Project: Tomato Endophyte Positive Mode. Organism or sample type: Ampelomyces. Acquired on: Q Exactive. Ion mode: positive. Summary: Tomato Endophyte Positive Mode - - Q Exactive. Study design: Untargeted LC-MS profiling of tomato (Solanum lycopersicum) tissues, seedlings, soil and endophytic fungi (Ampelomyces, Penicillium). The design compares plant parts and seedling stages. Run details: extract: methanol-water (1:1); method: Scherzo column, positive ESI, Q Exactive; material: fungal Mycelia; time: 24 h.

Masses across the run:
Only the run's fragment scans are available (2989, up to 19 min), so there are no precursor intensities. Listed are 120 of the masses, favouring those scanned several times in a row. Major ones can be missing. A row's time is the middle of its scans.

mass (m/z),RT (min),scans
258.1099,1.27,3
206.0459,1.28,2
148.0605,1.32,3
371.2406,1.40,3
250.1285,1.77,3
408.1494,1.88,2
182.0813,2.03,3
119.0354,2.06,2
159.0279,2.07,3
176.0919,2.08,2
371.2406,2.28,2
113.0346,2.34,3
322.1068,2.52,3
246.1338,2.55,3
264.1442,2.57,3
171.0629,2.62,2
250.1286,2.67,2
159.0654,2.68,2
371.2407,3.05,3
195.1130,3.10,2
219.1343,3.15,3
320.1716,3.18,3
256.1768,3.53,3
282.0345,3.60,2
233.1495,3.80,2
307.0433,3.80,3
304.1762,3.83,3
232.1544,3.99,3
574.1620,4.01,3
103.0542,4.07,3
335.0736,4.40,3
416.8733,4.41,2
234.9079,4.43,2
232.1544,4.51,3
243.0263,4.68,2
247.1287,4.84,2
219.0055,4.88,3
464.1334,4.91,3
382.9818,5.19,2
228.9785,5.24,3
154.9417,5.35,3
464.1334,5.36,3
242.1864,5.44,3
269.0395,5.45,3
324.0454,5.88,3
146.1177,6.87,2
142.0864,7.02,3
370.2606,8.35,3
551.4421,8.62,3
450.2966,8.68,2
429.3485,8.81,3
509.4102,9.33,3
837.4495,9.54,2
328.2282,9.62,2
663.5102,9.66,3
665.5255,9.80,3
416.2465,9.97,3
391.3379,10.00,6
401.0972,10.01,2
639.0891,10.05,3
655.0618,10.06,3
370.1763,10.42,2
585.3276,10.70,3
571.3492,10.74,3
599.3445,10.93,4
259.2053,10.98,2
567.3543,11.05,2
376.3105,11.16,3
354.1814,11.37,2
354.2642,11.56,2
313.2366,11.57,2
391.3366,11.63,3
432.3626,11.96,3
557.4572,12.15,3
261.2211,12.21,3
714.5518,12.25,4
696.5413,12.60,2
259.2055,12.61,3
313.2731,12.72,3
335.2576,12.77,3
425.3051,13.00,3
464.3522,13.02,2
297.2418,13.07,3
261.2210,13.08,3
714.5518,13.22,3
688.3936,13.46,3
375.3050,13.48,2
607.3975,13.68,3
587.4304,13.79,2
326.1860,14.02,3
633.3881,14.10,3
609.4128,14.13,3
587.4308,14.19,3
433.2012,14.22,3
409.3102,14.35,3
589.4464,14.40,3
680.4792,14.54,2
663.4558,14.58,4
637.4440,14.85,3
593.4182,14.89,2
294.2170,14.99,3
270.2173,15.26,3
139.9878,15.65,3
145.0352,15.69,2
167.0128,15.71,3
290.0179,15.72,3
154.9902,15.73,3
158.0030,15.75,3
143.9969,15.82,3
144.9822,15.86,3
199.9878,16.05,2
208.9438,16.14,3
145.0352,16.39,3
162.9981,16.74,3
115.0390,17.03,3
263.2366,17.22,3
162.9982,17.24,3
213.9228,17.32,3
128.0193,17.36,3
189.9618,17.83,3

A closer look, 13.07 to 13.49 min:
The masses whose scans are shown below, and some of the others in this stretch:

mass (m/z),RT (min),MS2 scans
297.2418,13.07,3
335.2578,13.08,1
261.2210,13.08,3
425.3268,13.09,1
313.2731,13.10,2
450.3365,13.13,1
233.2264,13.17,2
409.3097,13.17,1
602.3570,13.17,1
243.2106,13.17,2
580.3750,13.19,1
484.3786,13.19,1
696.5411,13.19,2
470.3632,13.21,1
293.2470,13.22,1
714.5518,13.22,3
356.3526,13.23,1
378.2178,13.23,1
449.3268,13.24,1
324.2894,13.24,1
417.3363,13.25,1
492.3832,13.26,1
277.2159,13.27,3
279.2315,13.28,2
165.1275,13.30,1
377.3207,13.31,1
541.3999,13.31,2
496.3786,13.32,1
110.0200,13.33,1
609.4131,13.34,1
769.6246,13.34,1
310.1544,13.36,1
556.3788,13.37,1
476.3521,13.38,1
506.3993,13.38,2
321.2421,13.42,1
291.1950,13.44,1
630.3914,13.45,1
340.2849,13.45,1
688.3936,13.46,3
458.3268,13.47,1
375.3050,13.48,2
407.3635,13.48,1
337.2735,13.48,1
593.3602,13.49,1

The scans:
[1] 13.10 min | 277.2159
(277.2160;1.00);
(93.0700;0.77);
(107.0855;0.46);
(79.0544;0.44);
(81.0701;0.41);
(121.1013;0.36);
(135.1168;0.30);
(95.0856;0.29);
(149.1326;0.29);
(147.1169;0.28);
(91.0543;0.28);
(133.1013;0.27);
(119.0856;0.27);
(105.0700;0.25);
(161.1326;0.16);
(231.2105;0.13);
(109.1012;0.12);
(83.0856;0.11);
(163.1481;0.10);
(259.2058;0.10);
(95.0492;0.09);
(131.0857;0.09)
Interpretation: Ion formula C18H29O2+; adduct and structure open. (p = 1.00).
Annotated peaks: m/z 277.2160 C18H29O2+ (precursor) | m/z 259.2058 C18H27O+ (H2O lost) | m/z 231.2105 C17H27+ (CH2O2 lost) | m/z 163.1481 C12H19+ | m/z 161.1326 C12H17+ | m/z 149.1326 C11H17+ | m/z 147.1169 C11H15+ | m/z 135.1168 C10H15+ | m/z 133.1013 C10H13+ | m/z 131.0857 C10H11+ | m/z 121.1013 C9H13+ | m/z 119.0856 C9H11+ | m/z 109.1012 C8H13+ | m/z 107.0855 C8H11+ | m/z 105.0700 C8H9+ | m/z 95.0856 C7H11+ | m/z 95.0492 C6H7O+ | m/z 93.0700 C7H9+ | m/z 91.0543 C7H7+ | m/z 83.0856 C6H11+ | m/z 81.0701 C6H9+ | m/z 79.0544 C6H7+

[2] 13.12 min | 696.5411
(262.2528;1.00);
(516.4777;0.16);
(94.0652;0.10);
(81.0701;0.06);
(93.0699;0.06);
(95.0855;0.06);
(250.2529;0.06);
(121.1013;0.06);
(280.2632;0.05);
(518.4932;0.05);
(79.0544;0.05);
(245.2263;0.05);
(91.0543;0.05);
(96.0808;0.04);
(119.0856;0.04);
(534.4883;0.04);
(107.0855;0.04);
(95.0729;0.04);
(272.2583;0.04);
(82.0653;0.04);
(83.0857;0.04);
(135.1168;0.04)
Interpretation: Tentatively the lipid HexCer 34:3;O2 (C40H73NO8, [M+H]+). (p = 0.56).
Annotated peaks: m/z 518.4932 C34H64NO2+ | m/z 516.4777 C34H62NO2+ | m/z 280.2632 C18H34NO+ | m/z 262.2528 C18H32N+ | m/z 250.2529 C17H32N+ | m/z 245.2263 C18H29+ | m/z 121.1013 C9H13+ | m/z 119.0856 C9H11+ | m/z 96.0808 C6H10N+ | m/z 95.0855 C7H11+ | m/z 94.0652 C6H8N+ | m/z 93.0699 C7H9+ | m/z 91.0543 C7H7+ | m/z 81.0701 C6H9+ | m/z 79.0544 C6H7+

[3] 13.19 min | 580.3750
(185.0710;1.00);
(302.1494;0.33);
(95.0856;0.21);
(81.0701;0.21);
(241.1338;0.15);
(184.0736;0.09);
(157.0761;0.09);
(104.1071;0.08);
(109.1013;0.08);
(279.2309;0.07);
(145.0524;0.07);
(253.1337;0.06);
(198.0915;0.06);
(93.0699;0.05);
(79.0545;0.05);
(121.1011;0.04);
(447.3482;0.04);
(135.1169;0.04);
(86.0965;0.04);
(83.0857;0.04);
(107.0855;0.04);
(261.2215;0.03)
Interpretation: Ion formula probably C34H50N3O5+. (p = 0.55).
Annotated peaks: m/z 302.1494 C16H20N3O3+ | m/z 253.1337 C16H17N2O+ | m/z 241.1338 C15H17N2O+ | m/z 198.0915 C13H12NO+ | m/z 185.0710 C11H9N2O+ | m/z 157.0761 C10H9N2+ | m/z 121.1011 C9H13+ | m/z 109.1013 C8H13+ | m/z 104.1071 C5H14NO+ | m/z 95.0856 C7H11+ | m/z 93.0699 C7H9+ | m/z 81.0701 C6H9+ | m/z 79.0545 C6H7+

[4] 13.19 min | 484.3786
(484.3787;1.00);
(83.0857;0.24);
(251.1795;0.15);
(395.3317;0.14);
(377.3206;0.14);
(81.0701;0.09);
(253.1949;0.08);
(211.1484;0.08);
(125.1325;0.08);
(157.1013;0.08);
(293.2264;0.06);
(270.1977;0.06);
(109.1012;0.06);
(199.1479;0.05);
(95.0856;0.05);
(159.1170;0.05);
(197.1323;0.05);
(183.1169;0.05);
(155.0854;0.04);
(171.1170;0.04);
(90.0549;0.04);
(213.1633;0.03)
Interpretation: Ion formula probably C31H50NO3+. (p = 0.89).
Annotated peaks: m/z 484.3787 C31H50NO3+ (precursor) | m/z 395.3317 C28H43O+ (C3H7NO2 lost) | m/z 377.3206 C28H41+ | m/z 293.2264 C22H29+ | m/z 270.1977 C19H26O+• | m/z 253.1949 C19H25+ | m/z 251.1795 C19H23+ | m/z 213.1633 C16H21+ | m/z 211.1484 C16H19+ | m/z 199.1479 C15H19+ | m/z 197.1323 C15H17+ | m/z 183.1169 C14H15+ | m/z 171.1170 C13H15+ | m/z 159.1170 C12H15+ | m/z 157.1013 C12H13+ | m/z 155.0854 C12H11+ | m/z 125.1325 C9H17+ | m/z 109.1012 C8H13+ | m/z 95.0856 C7H11+ | m/z 90.0549 C3H8NO2+ | m/z 83.0857 C6H11+ | m/z 81.0701 C6H9+

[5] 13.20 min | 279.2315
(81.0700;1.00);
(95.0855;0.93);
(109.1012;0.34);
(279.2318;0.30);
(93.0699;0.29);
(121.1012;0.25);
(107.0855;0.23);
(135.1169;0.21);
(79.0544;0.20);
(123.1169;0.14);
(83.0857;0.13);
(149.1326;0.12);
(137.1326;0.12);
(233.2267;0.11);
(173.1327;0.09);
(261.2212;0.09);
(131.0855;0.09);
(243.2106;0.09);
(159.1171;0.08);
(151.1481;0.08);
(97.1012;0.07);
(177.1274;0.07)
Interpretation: FA 18:3, C18H30O2, [M+H]+ (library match). Double-bond position and branching are not determined.
Annotated peaks: m/z 279.2318 C18H31O2+ (precursor) | m/z 261.2212 C18H29O+ (H2O lost) | m/z 243.2106 C18H27+ (2 H2O lost) | m/z 177.1274 C12H17O+ | m/z 151.1481 C11H19+ | m/z 149.1326 C11H17+ | m/z 137.1326 C10H17+ | m/z 135.1169 C10H15+ | m/z 131.0855 C10H11+ | m/z 123.1169 C9H15+ | m/z 121.1012 C9H13+ | m/z 109.1012 C8H13+ | m/z 107.0855 C8H11+ | m/z 97.1012 C7H13+ | m/z 95.0855 C7H11+ | m/z 93.0699 C7H9+ | m/z 83.0857 C6H11+ | m/z 81.0700 C6H9+ | m/z 79.0544 C6H7+

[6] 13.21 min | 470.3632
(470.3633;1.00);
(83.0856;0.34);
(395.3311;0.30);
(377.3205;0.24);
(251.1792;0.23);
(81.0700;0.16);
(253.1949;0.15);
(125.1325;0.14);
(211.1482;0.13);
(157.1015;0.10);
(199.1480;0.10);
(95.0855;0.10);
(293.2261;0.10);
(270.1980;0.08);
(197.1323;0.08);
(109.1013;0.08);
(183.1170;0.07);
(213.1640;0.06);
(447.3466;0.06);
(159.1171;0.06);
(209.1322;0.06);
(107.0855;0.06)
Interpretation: Precursor loses C2H5NO2 to 395.3311. Candidate ion formulas, none certain: C30H48NO3+ 0.90. Under C30H48NO3+: fragment formulas: 395.3311 C28H43O+, 377.3205 C28H41+, 293.2261 C22H29+, 253.1949 C19H25+, 251.1792 C19H23+, 213.1640 C16H21+, 211.1482 C16H19+, 209.1322 C16H17+, 199.1480 C15H19+, 197.1323 C15H17+, 183.1170 C14H15+, 159.1171 C12H15+, 157.1015 C12H13+, 125.1325 C9H17+, 109.1013 C8H13+, 107.0855 C8H11+, 95.0855 C7H11+, 83.0856 C6H11+, 81.0700 C6H9+. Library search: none. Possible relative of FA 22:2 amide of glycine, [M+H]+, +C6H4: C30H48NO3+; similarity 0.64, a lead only.

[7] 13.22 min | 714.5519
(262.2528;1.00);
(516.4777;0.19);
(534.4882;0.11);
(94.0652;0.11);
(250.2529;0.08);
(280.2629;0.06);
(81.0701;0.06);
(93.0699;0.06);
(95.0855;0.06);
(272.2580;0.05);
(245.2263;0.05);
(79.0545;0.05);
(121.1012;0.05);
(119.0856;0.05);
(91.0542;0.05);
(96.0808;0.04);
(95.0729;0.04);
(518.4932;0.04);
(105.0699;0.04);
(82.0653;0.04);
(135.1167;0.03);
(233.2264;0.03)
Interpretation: Tentatively the lipid HexCer 34:2;O3 (C40H75NO9, [M+H]+). (p = 0.62).
Annotated peaks: m/z 534.4882 C34H64NO3+ | m/z 518.4932 C34H64NO2+ | m/z 516.4777 C34H62NO2+ | m/z 280.2629 C18H34NO+ | m/z 272.2580 C16H34NO2+ | m/z 262.2528 C18H32N+ | m/z 250.2529 C17H32N+ | m/z 245.2263 C18H29+ | m/z 121.1012 C9H13+ | m/z 119.0856 C9H11+ | m/z 96.0808 C6H10N+ | m/z 95.0855 C7H11+ | m/z 94.0652 C6H8N+ | m/z 93.0699 C7H9+ | m/z 91.0542 C7H7+ | m/z 81.0701 C6H9+ | m/z 79.0545 C6H7+

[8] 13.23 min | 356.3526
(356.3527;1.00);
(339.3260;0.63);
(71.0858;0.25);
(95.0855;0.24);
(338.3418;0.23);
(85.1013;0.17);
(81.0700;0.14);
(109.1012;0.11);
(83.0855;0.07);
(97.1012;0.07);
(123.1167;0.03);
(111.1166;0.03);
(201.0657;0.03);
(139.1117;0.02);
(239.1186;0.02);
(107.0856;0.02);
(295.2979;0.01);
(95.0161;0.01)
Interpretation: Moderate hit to Arachidoyl Ethanolamide, CCCCCCCCCCCCCCCCCCCC(=O)NCCO; C22H45NO2 as [M+H]+. The formula is firmer than the structure. Shorthand NAE 20:0. Chain, branch and double-bond positions are not determined.
Annotated peaks: m/z 356.3527 C22H46NO2+ (precursor) | m/z 339.3260 C22H43O2+ (NH3 lost) | m/z 338.3418 C22H44NO+ (H2O lost) | m/z 109.1012 C8H13+ | m/z 97.1012 C7H13+ | m/z 95.0855 C7H11+ | m/z 85.1013 C6H13+ | m/z 83.0855 C6H11+ | m/z 81.0700 C6H9+ | m/z 71.0858 C5H11+

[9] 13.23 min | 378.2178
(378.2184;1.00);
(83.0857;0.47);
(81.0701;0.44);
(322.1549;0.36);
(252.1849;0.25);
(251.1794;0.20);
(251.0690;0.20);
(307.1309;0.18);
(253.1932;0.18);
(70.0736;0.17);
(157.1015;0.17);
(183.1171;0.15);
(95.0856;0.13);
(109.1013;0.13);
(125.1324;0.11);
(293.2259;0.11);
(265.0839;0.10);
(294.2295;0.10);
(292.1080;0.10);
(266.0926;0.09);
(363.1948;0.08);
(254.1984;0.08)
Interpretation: Precursor loses C4H8 to 322.1549. Candidate ion formulas, none certain: C23H28N3O2+ 0.59. Top candidate: [M+H]+ of C23H27N3O2. Under C23H28N3O2+: peaks explained: 322.1549 C19H20N3O2+, 292.1080 C17H14N3O2+, 266.0926 C15H12N3O2+, 251.1794 C19H23+, 183.1171 C14H15+, 157.1015 C12H13+, 125.1324 C9H17+, 109.1013 C8H13+, 95.0856 C7H11+, 83.0857 C6H11+, 81.0701 C6H9+. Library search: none.

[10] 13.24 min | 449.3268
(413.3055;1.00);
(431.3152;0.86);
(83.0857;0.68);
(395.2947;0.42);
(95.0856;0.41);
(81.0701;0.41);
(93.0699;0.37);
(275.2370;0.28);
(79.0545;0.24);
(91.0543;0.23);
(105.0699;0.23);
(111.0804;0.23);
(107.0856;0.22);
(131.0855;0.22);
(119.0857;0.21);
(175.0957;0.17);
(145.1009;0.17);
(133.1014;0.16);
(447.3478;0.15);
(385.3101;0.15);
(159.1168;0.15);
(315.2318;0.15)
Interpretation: Ion formula C27H45O5+; adduct and structure open. (p = 0.95).
Annotated peaks: m/z 431.3152 C27H43O4+ (H2O lost) | m/z 413.3055 C27H41O3+ (2 H2O lost) | m/z 395.2947 C27H39O2+ (3 H2O lost) | m/z 385.3101 C26H41O2+ (CH2O2 + H2O lost) | m/z 315.2318 C21H31O2+ | m/z 275.2370 C19H31O+ | m/z 175.0957 C8H15O4+ | m/z 159.1168 C12H15+ | m/z 145.1009 C11H13+ | m/z 133.1014 C10H13+ | m/z 131.0855 C10H11+ | m/z 119.0857 C9H11+ | m/z 111.0804 C7H11O+ | m/z 107.0856 C8H11+ | m/z 105.0699 C8H9+ | m/z 95.0856 C7H11+ | m/z 93.0699 C7H9+ | m/z 91.0543 C7H7+ | m/z 83.0857 C6H11+ | m/z 81.0701 C6H9+ | m/z 79.0545 C6H7+

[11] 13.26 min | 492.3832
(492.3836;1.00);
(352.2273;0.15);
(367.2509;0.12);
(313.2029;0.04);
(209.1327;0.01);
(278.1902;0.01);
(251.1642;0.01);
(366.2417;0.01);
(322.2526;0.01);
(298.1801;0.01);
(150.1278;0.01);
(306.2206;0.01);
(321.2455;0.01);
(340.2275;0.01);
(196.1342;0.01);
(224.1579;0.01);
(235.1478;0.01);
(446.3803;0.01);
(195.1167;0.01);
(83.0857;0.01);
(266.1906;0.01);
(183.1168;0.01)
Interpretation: Ion formula probably C33H50NO2+. (p = 0.53).
Annotated peaks: m/z 492.3836 C33H50NO2+ (precursor) | m/z 446.3803 C32H48N+ (CH2O2 lost) | m/z 367.2509 C24H33NO2+• | m/z 366.2417 C24H32NO2+ | m/z 352.2273 C23H30NO2+ | m/z 340.2275 C22H30NO2+ | m/z 322.2526 C23H32N+ | m/z 313.2029 C20H27NO2+• | m/z 306.2206 C22H28N+ | m/z 298.1801 C19H24NO2+ | m/z 278.1902 C20H24N+ | m/z 235.1478 C18H19+ | m/z 209.1327 C16H17+ | m/z 196.1342 C11H18NO2+ | m/z 195.1167 C15H15+ | m/z 150.1278 C10H16N+ | m/z 83.0857 C6H11+

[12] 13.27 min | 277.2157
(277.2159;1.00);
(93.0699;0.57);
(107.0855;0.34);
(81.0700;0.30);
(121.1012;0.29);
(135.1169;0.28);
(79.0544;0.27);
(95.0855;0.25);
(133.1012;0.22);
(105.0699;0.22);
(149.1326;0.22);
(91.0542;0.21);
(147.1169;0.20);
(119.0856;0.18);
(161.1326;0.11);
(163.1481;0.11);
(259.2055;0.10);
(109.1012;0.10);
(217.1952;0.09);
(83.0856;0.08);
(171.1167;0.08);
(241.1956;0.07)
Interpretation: Ion formula C18H29O2+; adduct and structure open. (p = 1.00).
Annotated peaks: m/z 277.2159 C18H29O2+ (precursor) | m/z 259.2055 C18H27O+ (H2O lost) | m/z 241.1956 C18H25+ (2 H2O lost) | m/z 217.1952 C16H25+ (C2H4O2 lost) | m/z 163.1481 C12H19+ | m/z 161.1326 C12H17+ | m/z 149.1326 C11H17+ | m/z 147.1169 C11H15+ | m/z 135.1169 C10H15+ | m/z 133.1012 C10H13+ | m/z 121.1012 C9H13+ | m/z 119.0856 C9H11+ | m/z 109.1012 C8H13+ | m/z 107.0855 C8H11+ | m/z 105.0699 C8H9+ | m/z 95.0855 C7H11+ | m/z 93.0699 C7H9+ | m/z 91.0542 C7H7+ | m/z 83.0856 C6H11+ | m/z 81.0700 C6H9+ | m/z 79.0544 C6H7+

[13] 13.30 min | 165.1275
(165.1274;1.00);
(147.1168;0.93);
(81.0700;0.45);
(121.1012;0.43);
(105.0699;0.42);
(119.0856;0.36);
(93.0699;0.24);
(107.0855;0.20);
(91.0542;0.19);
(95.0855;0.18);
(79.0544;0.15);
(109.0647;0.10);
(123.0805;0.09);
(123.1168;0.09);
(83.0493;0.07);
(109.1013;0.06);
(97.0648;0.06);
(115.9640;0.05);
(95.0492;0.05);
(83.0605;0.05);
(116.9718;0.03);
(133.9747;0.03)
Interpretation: Ion formula C11H17O+; adduct and structure open. (p = 1.00).
Annotated peaks: m/z 165.1274 C11H17O+ (precursor) | m/z 147.1168 C11H15+ (H2O lost) | m/z 123.1168 C9H15+ (C2H2O lost) | m/z 123.0805 C8H11O+ (C3H6 lost) | m/z 121.1012 C9H13+ (C2H4O lost) | m/z 119.0856 C9H11+ (C2H6O lost) | m/z 109.1013 C8H13+ (C3H4O lost) | m/z 109.0647 C7H9O+ (C4H8 lost) | m/z 107.0855 C8H11+ (C3H6O lost) | m/z 105.0699 C8H9+ (C3H8O lost) | m/z 97.0648 C6H9O+ (C5H8 lost) | m/z 95.0855 C7H11+ (C4H6O lost) | m/z 95.0492 C6H7O+ (C5H10 lost) | m/z 93.0699 C7H9+ (C4H8O lost) | m/z 91.0542 C7H7+ (C4H10O lost) | m/z 83.0493 C5H7O+ (C6H10 lost) | m/z 81.0700 C6H9+ (C5H8O lost) | m/z 79.0544 C6H7+ (C5H10O lost)

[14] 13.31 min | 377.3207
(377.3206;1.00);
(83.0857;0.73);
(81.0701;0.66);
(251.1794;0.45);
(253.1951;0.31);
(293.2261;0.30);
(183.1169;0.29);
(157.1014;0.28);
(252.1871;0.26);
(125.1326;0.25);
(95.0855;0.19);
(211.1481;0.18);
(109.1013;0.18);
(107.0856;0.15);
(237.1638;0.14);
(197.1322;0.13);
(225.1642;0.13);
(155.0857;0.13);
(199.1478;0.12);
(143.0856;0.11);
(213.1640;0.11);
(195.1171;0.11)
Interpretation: Ion formula C28H41+; adduct and structure open. (p = 0.94).
Annotated peaks: m/z 377.3206 C28H41+ (precursor) | m/z 293.2261 C22H29+ (C6H12 lost) | m/z 253.1951 C19H25+ | m/z 252.1871 C19H24+• | m/z 251.1794 C19H23+ | m/z 237.1638 C18H21+ | m/z 225.1642 C17H21+ | m/z 213.1640 C16H21+ | m/z 211.1481 C16H19+ | m/z 199.1478 C15H19+ | m/z 197.1322 C15H17+ | m/z 195.1171 C15H15+ | m/z 183.1169 C14H15+ | m/z 157.1014 C12H13+ | m/z 155.0857 C12H11+ | m/z 143.0856 C11H11+ | m/z 125.1326 C9H17+ | m/z 109.1013 C8H13+ | m/z 107.0856 C8H11+ | m/z 95.0855 C7H11+ | m/z 83.0857 C6H11+ | m/z 81.0701 C6H9+
Structure candidates, most likely first: 10% CC(C)C(C)C=CC(C)C1CCC2C3=CC=C4C=CCCC4(C)C3=CCC21C as [M+H]+ | 3% 1alpha-hydroxyvitamin D2, C=C1C(=CC=C2CCCC3(C)C2CCC3C(C)C=CC(C)C(C)C)CC(O)CC1O as [M+H-2H2O]+ | 87% not listed

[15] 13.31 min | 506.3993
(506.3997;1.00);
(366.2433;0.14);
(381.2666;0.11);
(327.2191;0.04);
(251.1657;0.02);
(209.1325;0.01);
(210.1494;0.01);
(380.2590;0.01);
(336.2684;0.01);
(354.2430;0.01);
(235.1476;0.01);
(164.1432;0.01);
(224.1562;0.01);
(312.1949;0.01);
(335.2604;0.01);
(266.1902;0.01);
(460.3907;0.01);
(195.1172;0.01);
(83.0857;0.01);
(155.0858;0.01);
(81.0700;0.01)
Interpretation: Ion formula probably C34H52NO2+. (p = 0.59).
Annotated peaks: m/z 506.3997 C34H52NO2+ (precursor) | m/z 381.2666 C25H35NO2+• | m/z 380.2590 C25H34NO2+ | m/z 366.2433 C24H32NO2+ | m/z 354.2430 C23H32NO2+ | m/z 336.2684 C24H34N+ | m/z 327.2191 C21H29NO2+• | m/z 312.1949 C20H26NO2+ | m/z 266.1902 C19H24N+ | m/z 235.1476 C18H19+ | m/z 210.1494 C12H20NO2+ | m/z 209.1325 C16H17+ | m/z 195.1172 C15H15+ | m/z 164.1432 C11H18N+ | m/z 83.0857 C6H11+

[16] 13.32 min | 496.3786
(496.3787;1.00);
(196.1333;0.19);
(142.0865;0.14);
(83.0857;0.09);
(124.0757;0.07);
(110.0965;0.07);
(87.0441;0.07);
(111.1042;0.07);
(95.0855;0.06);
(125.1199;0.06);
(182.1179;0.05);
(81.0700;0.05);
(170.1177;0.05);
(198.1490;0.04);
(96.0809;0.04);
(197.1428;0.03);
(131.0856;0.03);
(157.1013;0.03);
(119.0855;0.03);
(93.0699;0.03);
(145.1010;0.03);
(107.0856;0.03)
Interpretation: Ion formula probably C32H50NO3+. (p = 0.70).
Annotated peaks: m/z 496.3787 C32H50NO3+ (precursor) | m/z 198.1490 C11H20NO2+ | m/z 196.1333 C11H18NO2+ | m/z 182.1179 C10H16NO2+ | m/z 170.1177 C9H16NO2+ | m/z 157.1013 C12H13+ | m/z 145.1010 C11H13+ | m/z 142.0865 C7H12NO2+ | m/z 131.0856 C10H11+ | m/z 124.0757 C7H10NO+ | m/z 119.0855 C9H11+ | m/z 110.0965 C7H12N+ | m/z 107.0856 C8H11+ | m/z 96.0809 C6H10N+ | m/z 95.0855 C7H11+ | m/z 93.0699 C7H9+ | m/z 87.0441 C4H7O2+ | m/z 83.0857 C6H11+ | m/z 81.0700 C6H9+

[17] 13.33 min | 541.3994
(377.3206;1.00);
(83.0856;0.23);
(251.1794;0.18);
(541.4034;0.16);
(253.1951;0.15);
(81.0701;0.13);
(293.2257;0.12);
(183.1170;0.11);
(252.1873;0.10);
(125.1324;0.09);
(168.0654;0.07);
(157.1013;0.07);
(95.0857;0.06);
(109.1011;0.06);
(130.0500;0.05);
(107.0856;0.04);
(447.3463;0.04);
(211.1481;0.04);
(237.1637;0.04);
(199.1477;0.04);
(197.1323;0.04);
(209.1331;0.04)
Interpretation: Ion formula probably C33H53N2O4+. (p = 0.53).
Annotated peaks: m/z 541.4034 C33H53N2O4+ (precursor) | m/z 447.3463 C28H47O4+ (C5H6N2 lost) | m/z 377.3206 C28H41+ | m/z 293.2257 C22H29+ | m/z 253.1951 C19H25+ | m/z 251.1794 C19H23+ | m/z 237.1637 C18H21+ | m/z 211.1481 C16H19+ | m/z 199.1477 C15H19+ | m/z 183.1170 C14H15+ | m/z 168.0654 C8H10NO3+ | m/z 157.1013 C12H13+ | m/z 130.0500 C5H8NO3+ | m/z 125.1324 C9H17+ | m/z 109.1011 C8H13+ | m/z 107.0856 C8H11+ | m/z 95.0857 C7H11+ | m/z 83.0856 C6H11+ | m/z 81.0701 C6H9+

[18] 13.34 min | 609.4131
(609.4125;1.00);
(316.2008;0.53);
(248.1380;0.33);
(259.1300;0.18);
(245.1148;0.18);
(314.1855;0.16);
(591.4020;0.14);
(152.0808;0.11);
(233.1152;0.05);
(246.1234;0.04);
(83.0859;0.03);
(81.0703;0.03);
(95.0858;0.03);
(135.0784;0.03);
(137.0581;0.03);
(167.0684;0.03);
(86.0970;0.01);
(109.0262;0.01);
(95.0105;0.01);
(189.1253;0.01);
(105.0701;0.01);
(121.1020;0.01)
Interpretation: Precursor loses H2O to 591.4020. Candidate ion formulas, none certain: C36H58NaO6+ 0.64. Top candidate: [M+Na]+ of C36H58O6. Under C36H58NaO6+: peaks explained: 591.4020 C36H56NaO5+, 259.1300 C14H20NaO3+, 245.1148 C13H18NaO3+, 233.1152 C12H18NaO3+, 167.0684 C7H12NaO3+, 137.0581 C6H10NaO2+, 135.0784 C7H12NaO+, 95.0858 C7H11+, 83.0859 C6H11+, 81.0703 C6H9+. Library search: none.

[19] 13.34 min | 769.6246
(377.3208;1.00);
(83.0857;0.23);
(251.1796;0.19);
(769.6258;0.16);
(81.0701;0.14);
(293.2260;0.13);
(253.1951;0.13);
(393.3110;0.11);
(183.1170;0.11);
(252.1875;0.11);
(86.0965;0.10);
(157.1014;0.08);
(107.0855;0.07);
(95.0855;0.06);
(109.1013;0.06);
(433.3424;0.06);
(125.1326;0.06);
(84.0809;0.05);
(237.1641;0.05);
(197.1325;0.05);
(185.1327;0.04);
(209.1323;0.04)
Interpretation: By mass alone: 157.1014 C12H13+, 125.1326 C9H17+, 109.1013 C8H13+, 107.0855 C8H11+, 95.0855 C7H11+, 86.0965 C5H12N+, 83.0857 C6H11+, 81.0701 C6H9+. No formula scored well. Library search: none.

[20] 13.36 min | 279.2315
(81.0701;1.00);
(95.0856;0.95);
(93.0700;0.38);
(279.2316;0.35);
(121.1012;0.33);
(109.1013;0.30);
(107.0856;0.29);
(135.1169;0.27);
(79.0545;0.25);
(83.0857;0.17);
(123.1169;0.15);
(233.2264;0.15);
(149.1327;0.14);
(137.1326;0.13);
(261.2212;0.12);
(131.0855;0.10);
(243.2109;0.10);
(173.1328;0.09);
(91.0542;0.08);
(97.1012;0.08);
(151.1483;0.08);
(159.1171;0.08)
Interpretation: Ion formula C18H31O2+; adduct and structure open. (p = 1.00).
Annotated peaks: m/z 279.2316 C18H31O2+ (precursor) | m/z 261.2212 C18H29O+ (H2O lost) | m/z 243.2109 C18H27+ (2 H2O lost) | m/z 233.2264 C17H29+ (CH2O2 lost) | m/z 151.1483 C11H19+ | m/z 149.1327 C11H17+ | m/z 137.1326 C10H17+ | m/z 135.1169 C10H15+ | m/z 131.0855 C10H11+ | m/z 123.1169 C9H15+ | m/z 121.1012 C9H13+ | m/z 109.1013 C8H13+ | m/z 107.0856 C8H11+ | m/z 97.1012 C7H13+ | m/z 95.0856 C7H11+ | m/z 93.0700 C7H9+ | m/z 91.0542 C7H7+ | m/z 83.0857 C6H11+ | m/z 81.0701 C6H9+ | m/z 79.0545 C6H7+

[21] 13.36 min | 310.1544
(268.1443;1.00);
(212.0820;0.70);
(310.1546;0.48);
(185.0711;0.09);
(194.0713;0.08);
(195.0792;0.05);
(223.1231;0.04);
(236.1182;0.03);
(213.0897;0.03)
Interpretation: Ion C18H20N3O2+, likely [M+H]+ of C18H19N3O2; structure open. (p = 0.73).
Annotated peaks: m/z 310.1546 C18H20N3O2+ (precursor) | m/z 268.1443 C16H18N3O+ (C2H2O lost) | m/z 212.0820 C12H10N3O+ (C6H10O lost) | m/z 194.0713 C12H8N3+ | m/z 185.0711 C11H9N2O+

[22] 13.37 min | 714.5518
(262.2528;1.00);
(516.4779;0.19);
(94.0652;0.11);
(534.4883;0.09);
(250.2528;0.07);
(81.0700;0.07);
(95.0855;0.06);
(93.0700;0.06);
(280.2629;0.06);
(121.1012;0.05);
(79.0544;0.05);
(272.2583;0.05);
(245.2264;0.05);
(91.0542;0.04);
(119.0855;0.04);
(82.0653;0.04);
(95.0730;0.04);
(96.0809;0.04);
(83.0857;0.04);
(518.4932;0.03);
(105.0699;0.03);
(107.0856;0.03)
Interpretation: Tentatively the lipid HexCer 34:2;O3 (C40H75NO9, [M+H]+). (p = 0.62).
Annotated peaks: m/z 534.4883 C34H64NO3+ | m/z 516.4779 C34H62NO2+ | m/z 280.2629 C18H34NO+ | m/z 272.2583 C16H34NO2+ | m/z 262.2528 C18H32N+ | m/z 250.2528 C17H32N+ | m/z 245.2264 C18H29+ | m/z 121.1012 C9H13+ | m/z 119.0855 C9H11+ | m/z 95.0855 C7H11+ | m/z 94.0652 C6H8N+ | m/z 93.0700 C7H9+ | m/z 91.0542 C7H7+ | m/z 81.0700 C6H9+ | m/z 79.0544 C6H7+

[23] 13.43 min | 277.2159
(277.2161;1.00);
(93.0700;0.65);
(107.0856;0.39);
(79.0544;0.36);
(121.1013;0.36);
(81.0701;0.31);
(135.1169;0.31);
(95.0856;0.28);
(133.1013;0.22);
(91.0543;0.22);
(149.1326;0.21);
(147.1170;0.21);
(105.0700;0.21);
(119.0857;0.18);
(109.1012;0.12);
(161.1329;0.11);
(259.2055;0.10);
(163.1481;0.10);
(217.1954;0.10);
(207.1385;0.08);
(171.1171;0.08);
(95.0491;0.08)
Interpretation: Ion formula C18H29O2+; adduct and structure open. (p = 1.00).
Annotated peaks: m/z 277.2161 C18H29O2+ (precursor) | m/z 259.2055 C18H27O+ (H2O lost) | m/z 217.1954 C16H25+ (C2H4O2 lost) | m/z 207.1385 C13H19O2+ (C5H10 lost) | m/z 163.1481 C12H19+ | m/z 161.1329 C12H17+ | m/z 149.1326 C11H17+ | m/z 147.1170 C11H15+ | m/z 135.1169 C10H15+ | m/z 133.1013 C10H13+ | m/z 121.1013 C9H13+ | m/z 119.0857 C9H11+ | m/z 109.1012 C8H13+ | m/z 107.0856 C8H11+ | m/z 105.0700 C8H9+ | m/z 95.0856 C7H11+ | m/z 95.0491 C6H7O+ | m/z 93.0700 C7H9+ | m/z 91.0543 C7H7+ | m/z 81.0701 C6H9+ | m/z 79.0544 C6H7+

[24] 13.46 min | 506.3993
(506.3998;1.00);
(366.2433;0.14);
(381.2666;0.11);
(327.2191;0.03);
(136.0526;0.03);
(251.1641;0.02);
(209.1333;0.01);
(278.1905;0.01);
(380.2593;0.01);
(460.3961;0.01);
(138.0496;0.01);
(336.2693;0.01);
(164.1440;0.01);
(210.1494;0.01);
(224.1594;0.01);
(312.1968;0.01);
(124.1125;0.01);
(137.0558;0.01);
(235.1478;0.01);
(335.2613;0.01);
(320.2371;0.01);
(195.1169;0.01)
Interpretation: Ion formula probably C34H52NO2+. (p = 0.59).
Annotated peaks: m/z 506.3998 C34H52NO2+ (precursor) | m/z 460.3961 C33H50N+ (CH2O2 lost) | m/z 381.2666 C25H35NO2+• | m/z 380.2593 C25H34NO2+ | m/z 366.2433 C24H32NO2+ | m/z 336.2693 C24H34N+ | m/z 327.2191 C21H29NO2+• | m/z 320.2371 C23H30N+ | m/z 312.1968 C20H26NO2+ | m/z 278.1905 C20H24N+ | m/z 235.1478 C18H19+ | m/z 210.1494 C12H20NO2+ | m/z 209.1333 C16H17+ | m/z 195.1169 C15H15+ | m/z 164.1440 C11H18N+ | m/z 136.0526 C8H8O2+• | m/z 124.1125 C8H14N+

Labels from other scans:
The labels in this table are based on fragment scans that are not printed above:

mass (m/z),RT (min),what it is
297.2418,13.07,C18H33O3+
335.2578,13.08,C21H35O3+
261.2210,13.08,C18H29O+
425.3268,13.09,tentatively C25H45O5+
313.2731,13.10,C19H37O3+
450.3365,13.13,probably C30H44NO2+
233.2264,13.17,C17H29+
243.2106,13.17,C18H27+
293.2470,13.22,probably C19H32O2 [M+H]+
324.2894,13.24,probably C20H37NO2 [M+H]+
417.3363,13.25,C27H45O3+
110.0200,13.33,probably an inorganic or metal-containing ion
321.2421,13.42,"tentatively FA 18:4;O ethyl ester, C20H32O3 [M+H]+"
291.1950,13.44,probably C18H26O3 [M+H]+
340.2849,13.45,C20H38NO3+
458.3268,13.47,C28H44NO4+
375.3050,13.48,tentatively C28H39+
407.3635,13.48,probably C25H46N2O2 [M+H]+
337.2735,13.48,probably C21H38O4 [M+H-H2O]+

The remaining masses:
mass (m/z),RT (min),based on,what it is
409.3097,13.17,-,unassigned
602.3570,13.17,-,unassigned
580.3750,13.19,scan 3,tentatively C34H50N3O5+
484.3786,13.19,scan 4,tentatively C31H50NO3+
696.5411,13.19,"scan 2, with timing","tentatively HexCer 34:3;O2, C40H73NO8 [M+H]+, though it may just be [M+H-H2O]+ of the molecule that gives 714.5518 (tentatively HexCer 34:2;O3)"
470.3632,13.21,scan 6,unassigned
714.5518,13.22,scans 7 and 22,"tentatively HexCer 34:2;O3, C40H75NO9 [M+H]+"
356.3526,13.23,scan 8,"tentatively Arachidoyl Ethanolamide or an isomer, C22H45NO2 [M+H]+"
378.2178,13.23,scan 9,unassigned
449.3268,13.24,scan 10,C27H45O5+
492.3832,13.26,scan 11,tentatively C33H50NO2+
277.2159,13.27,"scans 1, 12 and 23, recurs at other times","C18H29O2+ (perhaps background, or a peak's tail)"
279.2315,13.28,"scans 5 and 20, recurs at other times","putatively FA 18:3, C18H30O2 [M+H]+ (perhaps background, or a peak's tail)"
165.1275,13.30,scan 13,C11H17O+
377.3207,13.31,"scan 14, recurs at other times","C28H41+ (perhaps background, or a peak's tail)"
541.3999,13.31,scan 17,tentatively C33H53N2O4+
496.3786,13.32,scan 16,tentatively C32H50NO3+
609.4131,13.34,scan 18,unassigned
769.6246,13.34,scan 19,unassigned
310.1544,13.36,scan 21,probably C18H19N3O2 [M+H]+
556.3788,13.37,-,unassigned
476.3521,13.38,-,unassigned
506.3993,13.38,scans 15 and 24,tentatively C34H52NO2+
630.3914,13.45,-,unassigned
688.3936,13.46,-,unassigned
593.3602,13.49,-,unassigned